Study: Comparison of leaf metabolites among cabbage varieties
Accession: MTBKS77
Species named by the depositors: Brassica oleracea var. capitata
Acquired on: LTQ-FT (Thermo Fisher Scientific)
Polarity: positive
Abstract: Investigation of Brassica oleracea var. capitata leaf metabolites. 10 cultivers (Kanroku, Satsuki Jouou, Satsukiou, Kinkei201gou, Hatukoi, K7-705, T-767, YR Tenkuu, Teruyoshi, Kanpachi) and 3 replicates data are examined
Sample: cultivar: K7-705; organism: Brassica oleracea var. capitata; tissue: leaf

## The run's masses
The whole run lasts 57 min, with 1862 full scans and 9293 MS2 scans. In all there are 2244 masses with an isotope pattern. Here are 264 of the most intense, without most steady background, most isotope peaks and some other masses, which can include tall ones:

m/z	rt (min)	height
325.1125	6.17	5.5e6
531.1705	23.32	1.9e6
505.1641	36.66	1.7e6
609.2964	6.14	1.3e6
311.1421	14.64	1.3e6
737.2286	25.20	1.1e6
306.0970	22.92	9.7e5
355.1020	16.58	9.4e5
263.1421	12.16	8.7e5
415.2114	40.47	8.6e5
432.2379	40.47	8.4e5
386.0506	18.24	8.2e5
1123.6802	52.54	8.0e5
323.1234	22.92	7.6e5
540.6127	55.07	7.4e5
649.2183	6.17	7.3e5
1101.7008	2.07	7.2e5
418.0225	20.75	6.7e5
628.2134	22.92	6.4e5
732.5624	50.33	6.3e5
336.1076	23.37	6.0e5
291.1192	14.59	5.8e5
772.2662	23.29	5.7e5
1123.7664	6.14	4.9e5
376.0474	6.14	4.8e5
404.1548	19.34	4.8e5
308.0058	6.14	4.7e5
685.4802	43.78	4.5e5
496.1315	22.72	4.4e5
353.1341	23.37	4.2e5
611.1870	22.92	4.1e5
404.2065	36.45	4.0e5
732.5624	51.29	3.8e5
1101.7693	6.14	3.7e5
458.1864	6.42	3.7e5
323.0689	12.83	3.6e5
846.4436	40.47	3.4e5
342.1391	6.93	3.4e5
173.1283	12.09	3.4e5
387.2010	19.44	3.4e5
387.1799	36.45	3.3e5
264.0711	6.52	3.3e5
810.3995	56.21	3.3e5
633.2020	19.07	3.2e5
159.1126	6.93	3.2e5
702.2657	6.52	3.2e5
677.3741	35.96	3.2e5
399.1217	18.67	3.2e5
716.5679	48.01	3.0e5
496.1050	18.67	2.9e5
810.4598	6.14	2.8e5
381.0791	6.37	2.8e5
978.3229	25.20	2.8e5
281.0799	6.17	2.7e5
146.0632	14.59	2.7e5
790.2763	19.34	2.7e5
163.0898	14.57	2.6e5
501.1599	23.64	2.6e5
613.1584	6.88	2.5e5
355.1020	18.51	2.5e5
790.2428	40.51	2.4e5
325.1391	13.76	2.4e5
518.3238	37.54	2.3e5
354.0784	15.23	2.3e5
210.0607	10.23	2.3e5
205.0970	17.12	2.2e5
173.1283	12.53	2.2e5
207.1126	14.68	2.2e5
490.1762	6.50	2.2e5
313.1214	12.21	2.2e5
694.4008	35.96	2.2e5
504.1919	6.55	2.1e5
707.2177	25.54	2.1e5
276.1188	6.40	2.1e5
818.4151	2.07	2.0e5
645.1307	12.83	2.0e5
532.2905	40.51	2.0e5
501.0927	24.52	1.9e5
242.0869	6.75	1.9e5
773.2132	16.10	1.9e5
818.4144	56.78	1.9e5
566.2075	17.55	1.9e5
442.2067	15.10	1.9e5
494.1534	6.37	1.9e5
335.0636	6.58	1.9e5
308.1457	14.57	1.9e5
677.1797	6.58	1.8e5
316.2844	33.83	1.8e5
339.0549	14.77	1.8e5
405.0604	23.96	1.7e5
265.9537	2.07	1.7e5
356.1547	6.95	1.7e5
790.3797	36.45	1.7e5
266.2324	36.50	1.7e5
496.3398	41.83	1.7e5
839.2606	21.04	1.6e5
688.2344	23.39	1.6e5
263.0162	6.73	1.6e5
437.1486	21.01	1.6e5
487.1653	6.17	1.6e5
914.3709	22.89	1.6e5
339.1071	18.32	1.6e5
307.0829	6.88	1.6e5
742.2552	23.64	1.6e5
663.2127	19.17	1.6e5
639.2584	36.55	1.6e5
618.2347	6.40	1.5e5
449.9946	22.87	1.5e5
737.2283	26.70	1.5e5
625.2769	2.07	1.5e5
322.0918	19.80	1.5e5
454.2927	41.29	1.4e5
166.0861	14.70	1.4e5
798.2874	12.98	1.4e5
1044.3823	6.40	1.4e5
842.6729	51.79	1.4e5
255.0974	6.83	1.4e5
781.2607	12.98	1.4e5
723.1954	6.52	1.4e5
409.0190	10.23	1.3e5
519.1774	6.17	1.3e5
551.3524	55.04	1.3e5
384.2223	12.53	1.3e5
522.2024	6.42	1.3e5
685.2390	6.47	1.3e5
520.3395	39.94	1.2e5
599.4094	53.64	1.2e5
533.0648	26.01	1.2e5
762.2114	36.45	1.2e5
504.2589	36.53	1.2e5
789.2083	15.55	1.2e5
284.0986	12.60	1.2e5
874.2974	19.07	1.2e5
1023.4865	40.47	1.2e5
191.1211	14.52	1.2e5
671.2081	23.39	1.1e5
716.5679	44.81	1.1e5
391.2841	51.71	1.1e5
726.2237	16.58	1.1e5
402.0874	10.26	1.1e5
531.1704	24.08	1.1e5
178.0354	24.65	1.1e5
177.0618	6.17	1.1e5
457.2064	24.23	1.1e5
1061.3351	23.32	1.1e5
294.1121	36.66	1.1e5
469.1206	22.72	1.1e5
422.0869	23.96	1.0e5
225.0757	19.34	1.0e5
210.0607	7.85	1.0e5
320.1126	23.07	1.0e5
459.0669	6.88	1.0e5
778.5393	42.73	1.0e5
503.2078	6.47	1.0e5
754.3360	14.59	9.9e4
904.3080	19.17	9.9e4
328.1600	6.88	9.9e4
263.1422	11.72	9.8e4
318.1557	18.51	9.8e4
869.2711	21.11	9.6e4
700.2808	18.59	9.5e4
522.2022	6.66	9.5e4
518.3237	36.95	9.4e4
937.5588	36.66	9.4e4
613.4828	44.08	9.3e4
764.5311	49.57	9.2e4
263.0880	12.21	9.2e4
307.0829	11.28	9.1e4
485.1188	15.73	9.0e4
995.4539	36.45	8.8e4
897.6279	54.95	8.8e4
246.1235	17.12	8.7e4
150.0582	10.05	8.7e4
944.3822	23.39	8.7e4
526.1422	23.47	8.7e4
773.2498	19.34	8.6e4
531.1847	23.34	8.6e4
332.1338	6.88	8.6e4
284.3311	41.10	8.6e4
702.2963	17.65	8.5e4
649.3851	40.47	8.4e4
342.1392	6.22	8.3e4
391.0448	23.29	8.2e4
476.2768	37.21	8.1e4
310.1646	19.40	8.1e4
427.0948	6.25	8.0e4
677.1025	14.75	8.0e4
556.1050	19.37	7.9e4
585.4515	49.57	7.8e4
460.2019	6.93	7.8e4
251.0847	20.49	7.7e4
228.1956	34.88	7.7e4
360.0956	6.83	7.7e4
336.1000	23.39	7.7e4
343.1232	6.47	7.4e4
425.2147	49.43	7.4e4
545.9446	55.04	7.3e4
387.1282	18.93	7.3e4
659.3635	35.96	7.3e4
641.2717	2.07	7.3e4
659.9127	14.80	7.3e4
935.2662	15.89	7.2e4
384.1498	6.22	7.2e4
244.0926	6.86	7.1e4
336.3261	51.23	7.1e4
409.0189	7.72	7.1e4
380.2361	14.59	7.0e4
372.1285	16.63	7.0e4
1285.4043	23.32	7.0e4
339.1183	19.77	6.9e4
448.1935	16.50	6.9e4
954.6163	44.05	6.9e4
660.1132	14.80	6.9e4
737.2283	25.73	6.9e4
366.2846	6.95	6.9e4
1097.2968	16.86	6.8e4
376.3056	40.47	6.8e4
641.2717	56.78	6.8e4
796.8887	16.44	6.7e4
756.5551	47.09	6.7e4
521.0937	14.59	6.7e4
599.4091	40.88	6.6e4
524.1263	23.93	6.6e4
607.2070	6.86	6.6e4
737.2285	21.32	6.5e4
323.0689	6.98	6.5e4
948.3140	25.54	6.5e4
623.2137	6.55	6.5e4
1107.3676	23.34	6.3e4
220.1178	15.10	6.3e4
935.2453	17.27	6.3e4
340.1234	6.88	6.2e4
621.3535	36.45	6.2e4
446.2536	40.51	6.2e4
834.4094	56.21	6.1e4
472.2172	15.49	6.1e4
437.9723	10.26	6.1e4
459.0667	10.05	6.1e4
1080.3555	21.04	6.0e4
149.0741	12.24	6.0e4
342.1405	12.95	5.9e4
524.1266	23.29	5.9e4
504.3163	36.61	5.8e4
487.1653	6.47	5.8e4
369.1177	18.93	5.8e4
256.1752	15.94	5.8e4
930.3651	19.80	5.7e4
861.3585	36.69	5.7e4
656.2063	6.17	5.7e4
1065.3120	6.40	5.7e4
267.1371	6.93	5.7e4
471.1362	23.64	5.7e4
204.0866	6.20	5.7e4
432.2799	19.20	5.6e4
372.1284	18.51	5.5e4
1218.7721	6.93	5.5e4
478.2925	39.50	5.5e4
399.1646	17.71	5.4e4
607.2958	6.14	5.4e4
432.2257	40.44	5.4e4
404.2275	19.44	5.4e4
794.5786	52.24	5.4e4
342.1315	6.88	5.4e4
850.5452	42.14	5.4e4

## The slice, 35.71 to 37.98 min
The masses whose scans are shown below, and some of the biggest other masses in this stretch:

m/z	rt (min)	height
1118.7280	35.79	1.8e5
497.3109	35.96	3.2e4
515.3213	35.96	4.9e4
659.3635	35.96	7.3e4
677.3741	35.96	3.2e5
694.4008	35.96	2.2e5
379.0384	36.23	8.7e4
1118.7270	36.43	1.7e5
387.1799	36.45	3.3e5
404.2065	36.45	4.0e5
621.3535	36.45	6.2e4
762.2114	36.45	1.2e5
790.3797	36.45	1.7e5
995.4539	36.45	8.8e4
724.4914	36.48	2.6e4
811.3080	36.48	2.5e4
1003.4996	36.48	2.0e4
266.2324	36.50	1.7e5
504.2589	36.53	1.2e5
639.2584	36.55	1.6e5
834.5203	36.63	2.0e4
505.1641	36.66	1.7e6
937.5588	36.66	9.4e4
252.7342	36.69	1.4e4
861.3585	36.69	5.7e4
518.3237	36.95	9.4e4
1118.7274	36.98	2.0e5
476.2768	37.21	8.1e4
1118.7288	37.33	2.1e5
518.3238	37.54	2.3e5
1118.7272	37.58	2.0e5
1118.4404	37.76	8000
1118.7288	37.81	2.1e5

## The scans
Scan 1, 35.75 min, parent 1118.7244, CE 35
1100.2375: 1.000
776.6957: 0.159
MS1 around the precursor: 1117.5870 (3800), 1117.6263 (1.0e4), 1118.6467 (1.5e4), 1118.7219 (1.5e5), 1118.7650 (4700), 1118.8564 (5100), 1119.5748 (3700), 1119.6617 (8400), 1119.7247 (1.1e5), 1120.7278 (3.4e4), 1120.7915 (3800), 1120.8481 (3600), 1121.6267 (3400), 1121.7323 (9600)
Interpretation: Best ion formula, uncertain: C60H96N9O11+. Another ion of the same compound would help confirm this. Some main peaks are unassigned, so the spectrum may be mixed.

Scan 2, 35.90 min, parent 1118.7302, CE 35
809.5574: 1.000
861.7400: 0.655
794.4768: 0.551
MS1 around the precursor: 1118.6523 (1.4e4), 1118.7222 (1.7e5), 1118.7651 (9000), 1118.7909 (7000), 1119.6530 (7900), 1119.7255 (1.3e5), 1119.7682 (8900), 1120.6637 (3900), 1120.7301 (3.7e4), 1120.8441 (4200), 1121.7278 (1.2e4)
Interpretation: Best ion formula, uncertain: C60H96N9O11+. Another ion of the same compound would help confirm this. (p = 0.59)

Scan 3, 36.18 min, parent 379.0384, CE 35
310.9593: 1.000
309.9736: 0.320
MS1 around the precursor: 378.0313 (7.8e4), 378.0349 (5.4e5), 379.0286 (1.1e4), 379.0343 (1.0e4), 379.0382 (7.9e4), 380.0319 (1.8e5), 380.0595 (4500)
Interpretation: Reads as inorganic or metal-containing ion. A better scan would help confirm this. (p = 0.78)

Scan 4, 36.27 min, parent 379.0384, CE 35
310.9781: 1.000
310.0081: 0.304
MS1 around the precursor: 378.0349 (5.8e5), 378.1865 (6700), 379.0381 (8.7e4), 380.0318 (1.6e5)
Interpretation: Reads as inorganic or metal-containing ion. A better scan would help confirm this. (p = 0.78)

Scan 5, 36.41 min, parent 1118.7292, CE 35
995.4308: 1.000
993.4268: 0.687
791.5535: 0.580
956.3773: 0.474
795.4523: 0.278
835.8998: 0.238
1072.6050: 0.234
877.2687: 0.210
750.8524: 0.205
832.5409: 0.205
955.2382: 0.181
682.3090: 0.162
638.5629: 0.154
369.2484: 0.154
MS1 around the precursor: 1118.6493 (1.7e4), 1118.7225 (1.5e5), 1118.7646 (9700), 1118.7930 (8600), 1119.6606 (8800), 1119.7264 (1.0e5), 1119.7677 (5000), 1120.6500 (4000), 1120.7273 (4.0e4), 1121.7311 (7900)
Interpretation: Best ion formula, uncertain: C60H96N9O11+. Another ion of the same compound would help confirm this. Some main peaks are unassigned, so the spectrum may be mixed.

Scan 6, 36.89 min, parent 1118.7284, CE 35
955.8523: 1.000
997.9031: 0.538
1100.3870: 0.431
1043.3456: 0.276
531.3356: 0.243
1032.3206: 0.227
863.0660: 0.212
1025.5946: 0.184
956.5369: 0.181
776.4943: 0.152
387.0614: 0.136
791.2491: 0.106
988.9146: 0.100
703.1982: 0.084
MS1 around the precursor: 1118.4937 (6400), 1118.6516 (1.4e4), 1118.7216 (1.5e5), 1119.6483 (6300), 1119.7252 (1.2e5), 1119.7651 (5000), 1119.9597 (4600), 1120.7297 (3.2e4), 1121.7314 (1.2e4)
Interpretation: Best ion formula, uncertain: C60H96N9O11+. Another ion of the same compound would help confirm this. Some main peaks are unassigned, so the spectrum may be mixed.

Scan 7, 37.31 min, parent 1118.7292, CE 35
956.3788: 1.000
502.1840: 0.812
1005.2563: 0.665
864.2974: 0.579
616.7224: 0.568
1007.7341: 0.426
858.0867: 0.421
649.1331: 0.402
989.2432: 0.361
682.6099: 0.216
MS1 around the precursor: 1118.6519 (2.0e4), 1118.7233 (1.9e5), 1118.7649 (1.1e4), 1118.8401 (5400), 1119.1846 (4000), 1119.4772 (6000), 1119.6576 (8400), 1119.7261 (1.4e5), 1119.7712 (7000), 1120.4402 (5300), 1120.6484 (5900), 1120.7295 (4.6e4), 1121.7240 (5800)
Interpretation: Best ion formula, uncertain: C60H96N9O11+. Another ion of the same compound would help confirm this. Some main peaks are unassigned, so the spectrum may be mixed.

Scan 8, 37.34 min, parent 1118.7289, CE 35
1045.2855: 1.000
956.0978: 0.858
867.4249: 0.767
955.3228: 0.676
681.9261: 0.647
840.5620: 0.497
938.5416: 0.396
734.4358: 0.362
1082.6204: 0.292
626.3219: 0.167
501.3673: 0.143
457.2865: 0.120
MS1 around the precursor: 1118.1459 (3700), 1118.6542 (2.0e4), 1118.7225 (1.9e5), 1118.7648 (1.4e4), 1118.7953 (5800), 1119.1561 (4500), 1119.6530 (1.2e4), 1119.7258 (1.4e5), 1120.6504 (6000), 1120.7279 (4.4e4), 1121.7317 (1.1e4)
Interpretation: Best ion formula, uncertain: C60H96N9O11+. Another ion of the same compound would help confirm this. Some main peaks are unassigned, so the spectrum may be mixed.

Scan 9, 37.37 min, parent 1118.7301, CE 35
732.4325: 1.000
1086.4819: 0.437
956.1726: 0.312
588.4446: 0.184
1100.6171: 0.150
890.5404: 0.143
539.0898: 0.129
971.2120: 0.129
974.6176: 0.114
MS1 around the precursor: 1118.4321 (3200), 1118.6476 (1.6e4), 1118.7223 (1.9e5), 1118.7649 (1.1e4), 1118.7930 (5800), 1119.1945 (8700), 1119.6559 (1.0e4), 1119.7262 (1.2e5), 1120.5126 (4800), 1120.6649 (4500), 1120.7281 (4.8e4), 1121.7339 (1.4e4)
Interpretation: Best ion formula, uncertain: C60H96N9O11+. Another ion of the same compound would help confirm this. Some main peaks are unassigned, so the spectrum may be mixed.

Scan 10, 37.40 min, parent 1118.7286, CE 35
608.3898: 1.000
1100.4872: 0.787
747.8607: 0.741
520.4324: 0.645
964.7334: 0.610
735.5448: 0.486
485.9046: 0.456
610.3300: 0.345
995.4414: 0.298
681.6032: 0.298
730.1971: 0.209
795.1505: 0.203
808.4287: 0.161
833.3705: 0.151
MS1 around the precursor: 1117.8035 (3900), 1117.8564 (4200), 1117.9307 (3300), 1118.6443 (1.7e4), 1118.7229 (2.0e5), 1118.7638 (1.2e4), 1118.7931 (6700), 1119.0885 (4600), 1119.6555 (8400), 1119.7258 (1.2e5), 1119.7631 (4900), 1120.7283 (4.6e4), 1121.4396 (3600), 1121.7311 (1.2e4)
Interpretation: Best ion formula, uncertain: C60H96N9O11+. Another ion of the same compound would help confirm this. Some main peaks are unassigned, so the spectrum may be mixed.

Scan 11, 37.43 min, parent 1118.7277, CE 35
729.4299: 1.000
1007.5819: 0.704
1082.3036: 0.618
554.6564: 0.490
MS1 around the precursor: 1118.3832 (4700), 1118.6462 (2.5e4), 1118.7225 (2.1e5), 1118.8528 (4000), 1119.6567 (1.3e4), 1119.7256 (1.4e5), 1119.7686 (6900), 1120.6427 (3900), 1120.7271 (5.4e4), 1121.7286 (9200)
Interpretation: Best ion formula, uncertain: C60H96N9O11+. Another ion of the same compound would help confirm this. Some main peaks are unassigned, so the spectrum may be mixed.

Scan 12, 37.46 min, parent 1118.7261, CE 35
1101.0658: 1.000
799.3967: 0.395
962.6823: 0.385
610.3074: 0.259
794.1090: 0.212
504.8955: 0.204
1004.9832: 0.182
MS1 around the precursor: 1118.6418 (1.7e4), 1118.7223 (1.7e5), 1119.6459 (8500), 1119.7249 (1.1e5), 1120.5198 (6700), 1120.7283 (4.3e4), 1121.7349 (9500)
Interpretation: Best ion formula, uncertain: C60H96N9O11+. Another ion of the same compound would help confirm this. Some main peaks are unassigned, so the spectrum may be mixed.

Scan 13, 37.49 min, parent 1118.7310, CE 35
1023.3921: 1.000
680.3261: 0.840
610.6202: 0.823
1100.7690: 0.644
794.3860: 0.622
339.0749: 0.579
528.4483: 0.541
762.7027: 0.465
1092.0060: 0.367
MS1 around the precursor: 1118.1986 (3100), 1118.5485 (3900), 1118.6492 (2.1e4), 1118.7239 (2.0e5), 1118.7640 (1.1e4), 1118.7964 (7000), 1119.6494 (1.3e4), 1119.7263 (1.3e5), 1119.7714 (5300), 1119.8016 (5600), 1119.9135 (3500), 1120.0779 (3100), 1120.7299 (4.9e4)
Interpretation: Best ion formula, uncertain: C60H96N9O11+. Another ion of the same compound would help confirm this. Some main peaks are unassigned, so the spectrum may be mixed.

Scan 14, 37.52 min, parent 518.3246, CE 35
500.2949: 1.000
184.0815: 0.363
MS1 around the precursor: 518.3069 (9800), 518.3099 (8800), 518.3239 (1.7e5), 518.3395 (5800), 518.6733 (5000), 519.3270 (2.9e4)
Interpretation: Best ion formula, uncertain: C26H49NO7P+. A better scan would help confirm this. Some main peaks are unassigned, so the spectrum may be mixed.

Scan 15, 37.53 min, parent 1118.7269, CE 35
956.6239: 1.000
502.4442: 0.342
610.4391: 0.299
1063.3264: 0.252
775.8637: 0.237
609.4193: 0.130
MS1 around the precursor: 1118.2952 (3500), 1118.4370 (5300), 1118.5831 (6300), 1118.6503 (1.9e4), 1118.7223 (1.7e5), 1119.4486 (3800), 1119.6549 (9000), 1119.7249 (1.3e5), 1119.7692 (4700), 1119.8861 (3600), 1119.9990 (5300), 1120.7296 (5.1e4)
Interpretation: Best ion formula, uncertain: C60H96N9O11+. Another ion of the same compound would help confirm this. (p = 0.61)

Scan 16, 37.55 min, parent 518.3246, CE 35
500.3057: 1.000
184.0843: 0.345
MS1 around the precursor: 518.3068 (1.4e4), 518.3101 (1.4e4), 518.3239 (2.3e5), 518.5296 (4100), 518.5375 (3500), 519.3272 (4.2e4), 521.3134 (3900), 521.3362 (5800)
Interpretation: Best ion formula, uncertain: C26H49NO7P+. A better scan would help confirm this. Some main peaks are unassigned, so the spectrum may be mixed.

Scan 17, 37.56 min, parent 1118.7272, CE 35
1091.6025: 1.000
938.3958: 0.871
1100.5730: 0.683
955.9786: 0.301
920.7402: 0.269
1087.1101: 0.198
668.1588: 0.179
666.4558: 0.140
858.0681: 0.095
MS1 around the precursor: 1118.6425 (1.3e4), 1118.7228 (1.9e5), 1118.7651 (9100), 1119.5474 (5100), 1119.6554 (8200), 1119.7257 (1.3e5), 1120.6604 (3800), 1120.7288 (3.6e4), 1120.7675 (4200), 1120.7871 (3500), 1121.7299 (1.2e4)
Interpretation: Best ion formula, uncertain: C60H96N9O11+. Another ion of the same compound would help confirm this. Some main peaks are unassigned, so the spectrum may be mixed.

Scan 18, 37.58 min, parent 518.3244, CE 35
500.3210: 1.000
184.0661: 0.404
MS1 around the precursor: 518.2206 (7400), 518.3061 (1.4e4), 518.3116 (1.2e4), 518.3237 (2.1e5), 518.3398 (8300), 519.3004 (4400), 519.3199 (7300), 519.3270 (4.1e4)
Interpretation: Best ion formula, uncertain: C26H49NO7P+. A better scan would help confirm this.

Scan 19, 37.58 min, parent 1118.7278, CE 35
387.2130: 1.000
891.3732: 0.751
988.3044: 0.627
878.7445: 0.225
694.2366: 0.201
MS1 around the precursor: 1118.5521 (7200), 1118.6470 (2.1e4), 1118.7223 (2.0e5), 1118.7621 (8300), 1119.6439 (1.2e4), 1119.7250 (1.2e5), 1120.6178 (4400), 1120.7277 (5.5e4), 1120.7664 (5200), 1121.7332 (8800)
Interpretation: Best ion formula, uncertain: C60H96N9O11+. Another ion of the same compound would help confirm this.

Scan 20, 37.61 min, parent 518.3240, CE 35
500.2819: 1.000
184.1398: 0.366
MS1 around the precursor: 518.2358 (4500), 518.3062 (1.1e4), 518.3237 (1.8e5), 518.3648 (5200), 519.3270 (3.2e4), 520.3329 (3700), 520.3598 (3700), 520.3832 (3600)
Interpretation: Composition C26H49NO7P+; not identified further. A better scan would help confirm this. Some main peaks are unassigned, so the spectrum may be mixed.

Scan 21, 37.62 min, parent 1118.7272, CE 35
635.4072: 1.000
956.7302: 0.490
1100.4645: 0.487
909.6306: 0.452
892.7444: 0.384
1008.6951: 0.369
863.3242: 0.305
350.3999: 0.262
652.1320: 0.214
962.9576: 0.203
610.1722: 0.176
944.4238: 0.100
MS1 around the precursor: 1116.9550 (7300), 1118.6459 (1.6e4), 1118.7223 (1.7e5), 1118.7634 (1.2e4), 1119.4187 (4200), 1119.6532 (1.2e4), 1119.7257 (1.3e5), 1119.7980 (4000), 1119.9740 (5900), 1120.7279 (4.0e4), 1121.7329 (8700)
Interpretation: Best ion formula, uncertain: C60H96N9O11+. Another ion of the same compound would help confirm this. (p = 0.83)

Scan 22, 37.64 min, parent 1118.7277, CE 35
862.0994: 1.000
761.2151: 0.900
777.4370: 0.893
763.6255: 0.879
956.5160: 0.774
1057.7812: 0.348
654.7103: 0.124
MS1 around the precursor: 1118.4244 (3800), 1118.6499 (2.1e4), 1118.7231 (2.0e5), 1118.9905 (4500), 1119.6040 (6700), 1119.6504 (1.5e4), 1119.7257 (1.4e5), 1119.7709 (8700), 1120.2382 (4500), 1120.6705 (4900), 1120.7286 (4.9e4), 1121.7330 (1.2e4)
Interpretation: Best ion formula, uncertain: C60H96N9O11+. Another ion of the same compound would help confirm this. Some main peaks are unassigned, so the spectrum may be mixed.

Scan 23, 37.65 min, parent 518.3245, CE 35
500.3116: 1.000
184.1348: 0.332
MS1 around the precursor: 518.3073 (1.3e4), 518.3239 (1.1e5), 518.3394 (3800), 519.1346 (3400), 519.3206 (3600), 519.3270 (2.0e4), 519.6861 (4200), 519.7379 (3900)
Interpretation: Losses from the precursor: H2O to 500.3116. Best ion formula, uncertain: C26H49NO7P+. A better scan would help confirm this. (p = 0.69)

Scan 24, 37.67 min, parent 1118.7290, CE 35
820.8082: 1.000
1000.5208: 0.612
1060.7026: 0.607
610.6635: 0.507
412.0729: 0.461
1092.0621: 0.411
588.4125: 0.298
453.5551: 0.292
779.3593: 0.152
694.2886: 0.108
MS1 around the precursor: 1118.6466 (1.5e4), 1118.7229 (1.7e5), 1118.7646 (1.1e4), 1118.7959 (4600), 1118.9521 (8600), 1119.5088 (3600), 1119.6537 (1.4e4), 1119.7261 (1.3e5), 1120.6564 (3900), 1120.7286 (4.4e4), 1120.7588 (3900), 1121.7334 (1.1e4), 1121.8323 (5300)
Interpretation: Best ion formula, uncertain: C60H96N9O11+. Another ion of the same compound would help confirm this. Some main peaks are unassigned, so the spectrum may be mixed.

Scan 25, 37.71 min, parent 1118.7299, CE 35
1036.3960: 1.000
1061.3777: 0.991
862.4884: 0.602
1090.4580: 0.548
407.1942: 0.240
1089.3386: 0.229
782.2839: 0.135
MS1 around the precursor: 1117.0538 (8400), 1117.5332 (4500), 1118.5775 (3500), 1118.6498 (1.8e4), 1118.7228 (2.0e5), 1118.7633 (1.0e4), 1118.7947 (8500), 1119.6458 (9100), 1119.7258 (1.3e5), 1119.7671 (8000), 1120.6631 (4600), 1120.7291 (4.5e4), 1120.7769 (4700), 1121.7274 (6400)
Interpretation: Best ion formula, uncertain: C60H96N9O11+. Another ion of the same compound would help confirm this. Some main peaks are unassigned, so the spectrum may be mixed.

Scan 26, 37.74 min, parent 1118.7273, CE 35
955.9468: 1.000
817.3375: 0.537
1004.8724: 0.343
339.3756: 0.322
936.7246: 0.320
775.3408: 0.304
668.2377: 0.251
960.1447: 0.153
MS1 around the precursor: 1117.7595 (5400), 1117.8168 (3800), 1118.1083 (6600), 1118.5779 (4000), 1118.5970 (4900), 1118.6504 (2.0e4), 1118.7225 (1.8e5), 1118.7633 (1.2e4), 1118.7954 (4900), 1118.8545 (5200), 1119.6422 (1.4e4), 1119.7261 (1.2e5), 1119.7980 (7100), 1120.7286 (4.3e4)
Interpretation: Best ion formula, uncertain: C60H96N9O11+. Another ion of the same compound would help confirm this. Some main peaks are unassigned, so the spectrum may be mixed.

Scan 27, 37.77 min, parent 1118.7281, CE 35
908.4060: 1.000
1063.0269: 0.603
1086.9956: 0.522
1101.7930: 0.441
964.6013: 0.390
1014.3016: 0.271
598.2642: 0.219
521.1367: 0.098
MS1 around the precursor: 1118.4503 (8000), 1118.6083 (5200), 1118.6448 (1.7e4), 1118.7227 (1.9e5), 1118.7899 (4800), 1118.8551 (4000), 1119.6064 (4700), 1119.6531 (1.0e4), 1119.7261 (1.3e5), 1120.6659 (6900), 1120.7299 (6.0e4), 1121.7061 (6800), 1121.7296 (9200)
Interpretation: Best ion formula, uncertain: C60H96N9O11+. Another ion of the same compound would help confirm this. Some main peaks are unassigned, so the spectrum may be mixed.

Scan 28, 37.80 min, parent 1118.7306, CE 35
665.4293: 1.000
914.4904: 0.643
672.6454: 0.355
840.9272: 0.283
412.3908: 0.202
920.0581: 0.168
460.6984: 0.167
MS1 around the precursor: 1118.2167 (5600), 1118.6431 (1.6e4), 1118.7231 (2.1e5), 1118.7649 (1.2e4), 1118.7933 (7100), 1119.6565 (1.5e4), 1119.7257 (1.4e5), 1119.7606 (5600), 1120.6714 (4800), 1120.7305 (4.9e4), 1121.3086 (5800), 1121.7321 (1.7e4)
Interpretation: Best ion formula, uncertain: C60H96N9O11+. Another ion of the same compound would help confirm this. (p = 0.74)

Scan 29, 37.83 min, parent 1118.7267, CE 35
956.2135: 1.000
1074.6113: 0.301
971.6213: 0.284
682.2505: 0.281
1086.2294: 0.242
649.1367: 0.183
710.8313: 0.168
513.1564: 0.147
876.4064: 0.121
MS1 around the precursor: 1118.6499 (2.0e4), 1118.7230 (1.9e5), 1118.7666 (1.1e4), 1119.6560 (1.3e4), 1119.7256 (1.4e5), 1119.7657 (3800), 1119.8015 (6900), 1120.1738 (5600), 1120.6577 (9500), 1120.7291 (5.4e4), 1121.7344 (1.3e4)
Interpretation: Best ion formula, uncertain: C60H96N9O11+. Another ion of the same compound would help confirm this. Some main peaks are unassigned, so the spectrum may be mixed.

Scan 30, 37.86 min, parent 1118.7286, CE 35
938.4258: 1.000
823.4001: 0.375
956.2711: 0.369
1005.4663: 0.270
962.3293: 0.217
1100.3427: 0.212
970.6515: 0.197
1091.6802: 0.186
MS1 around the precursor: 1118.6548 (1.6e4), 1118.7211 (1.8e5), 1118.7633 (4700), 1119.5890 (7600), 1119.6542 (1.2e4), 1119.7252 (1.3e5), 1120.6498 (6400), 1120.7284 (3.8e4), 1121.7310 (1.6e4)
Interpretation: Best ion formula, uncertain: C60H96N9O11+. Another ion of the same compound would help confirm this. Some main peaks are unassigned, so the spectrum may be mixed.

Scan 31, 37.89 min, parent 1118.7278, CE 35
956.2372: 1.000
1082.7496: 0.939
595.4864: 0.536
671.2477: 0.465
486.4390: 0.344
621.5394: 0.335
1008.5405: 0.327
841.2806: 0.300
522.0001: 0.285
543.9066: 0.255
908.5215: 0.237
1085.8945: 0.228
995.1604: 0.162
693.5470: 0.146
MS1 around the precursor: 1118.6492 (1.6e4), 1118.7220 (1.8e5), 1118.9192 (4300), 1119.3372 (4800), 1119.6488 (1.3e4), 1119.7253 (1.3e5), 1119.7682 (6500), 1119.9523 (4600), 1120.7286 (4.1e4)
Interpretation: Best ion formula, uncertain: C60H96N9O11+. Another ion of the same compound would help confirm this. Some main peaks are unassigned, so the spectrum may be mixed.

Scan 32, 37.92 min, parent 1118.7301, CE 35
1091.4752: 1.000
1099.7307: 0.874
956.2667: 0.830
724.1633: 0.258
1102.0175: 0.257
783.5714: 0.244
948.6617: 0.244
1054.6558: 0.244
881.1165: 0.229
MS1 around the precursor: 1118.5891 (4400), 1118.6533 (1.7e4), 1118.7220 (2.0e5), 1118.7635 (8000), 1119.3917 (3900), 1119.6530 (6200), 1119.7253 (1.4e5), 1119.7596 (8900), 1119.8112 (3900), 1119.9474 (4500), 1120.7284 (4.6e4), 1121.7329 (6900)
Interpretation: Best ion formula, uncertain: C60H96N9O11+. Another ion of the same compound would help confirm this. Some main peaks are unassigned, so the spectrum may be mixed.

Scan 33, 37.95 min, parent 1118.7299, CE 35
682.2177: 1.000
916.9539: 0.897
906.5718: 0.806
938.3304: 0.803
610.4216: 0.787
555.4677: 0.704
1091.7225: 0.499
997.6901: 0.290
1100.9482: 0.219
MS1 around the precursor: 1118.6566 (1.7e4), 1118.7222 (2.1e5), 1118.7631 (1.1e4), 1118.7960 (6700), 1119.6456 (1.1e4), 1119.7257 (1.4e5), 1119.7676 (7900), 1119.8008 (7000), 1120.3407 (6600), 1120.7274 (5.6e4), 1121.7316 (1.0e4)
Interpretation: Losses from the precursor: HCN to 1091.7225. Best ion formula, uncertain: C60H96N9O11+. Another ion of the same compound would help confirm this. Some main peaks are unassigned, so the spectrum may be mixed.

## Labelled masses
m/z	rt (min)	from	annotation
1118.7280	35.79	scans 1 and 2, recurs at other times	tentatively C60H96N9O11+ (the spectrum may be mixed) (perhaps background, or a peak's tail)
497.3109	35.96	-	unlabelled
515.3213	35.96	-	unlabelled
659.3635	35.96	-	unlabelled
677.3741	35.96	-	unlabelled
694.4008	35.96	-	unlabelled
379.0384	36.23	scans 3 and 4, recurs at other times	probably an inorganic or metal-containing ion (perhaps background, or a peak's tail)
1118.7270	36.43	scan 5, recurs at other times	tentatively C60H96N9O11+ (the spectrum may be mixed) (perhaps background, or a peak's tail)
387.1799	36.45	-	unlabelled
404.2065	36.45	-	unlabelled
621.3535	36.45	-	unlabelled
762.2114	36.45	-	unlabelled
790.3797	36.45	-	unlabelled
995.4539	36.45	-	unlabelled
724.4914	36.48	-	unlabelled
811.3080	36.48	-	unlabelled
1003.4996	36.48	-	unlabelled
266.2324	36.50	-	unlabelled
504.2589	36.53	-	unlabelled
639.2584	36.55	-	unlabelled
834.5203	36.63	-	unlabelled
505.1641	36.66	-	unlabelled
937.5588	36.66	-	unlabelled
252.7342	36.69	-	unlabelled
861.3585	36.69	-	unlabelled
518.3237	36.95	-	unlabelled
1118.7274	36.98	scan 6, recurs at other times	tentatively C60H96N9O11+ (the spectrum may be mixed) (perhaps background, or a peak's tail)
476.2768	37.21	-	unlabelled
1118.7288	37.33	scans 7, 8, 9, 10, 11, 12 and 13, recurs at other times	tentatively C60H96N9O11+ (the spectrum may be mixed) (perhaps background, or a peak's tail)
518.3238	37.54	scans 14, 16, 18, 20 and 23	tentatively C26H49NO7P+ (the spectrum may be mixed)
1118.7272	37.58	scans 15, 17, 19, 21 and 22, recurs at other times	tentatively C60H96N9O11+ (perhaps background, or a peak's tail)
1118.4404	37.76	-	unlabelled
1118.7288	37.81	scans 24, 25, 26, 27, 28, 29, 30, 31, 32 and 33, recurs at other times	tentatively C60H96N9O11+ (the spectrum may be mixed) (perhaps background, or a peak's tail)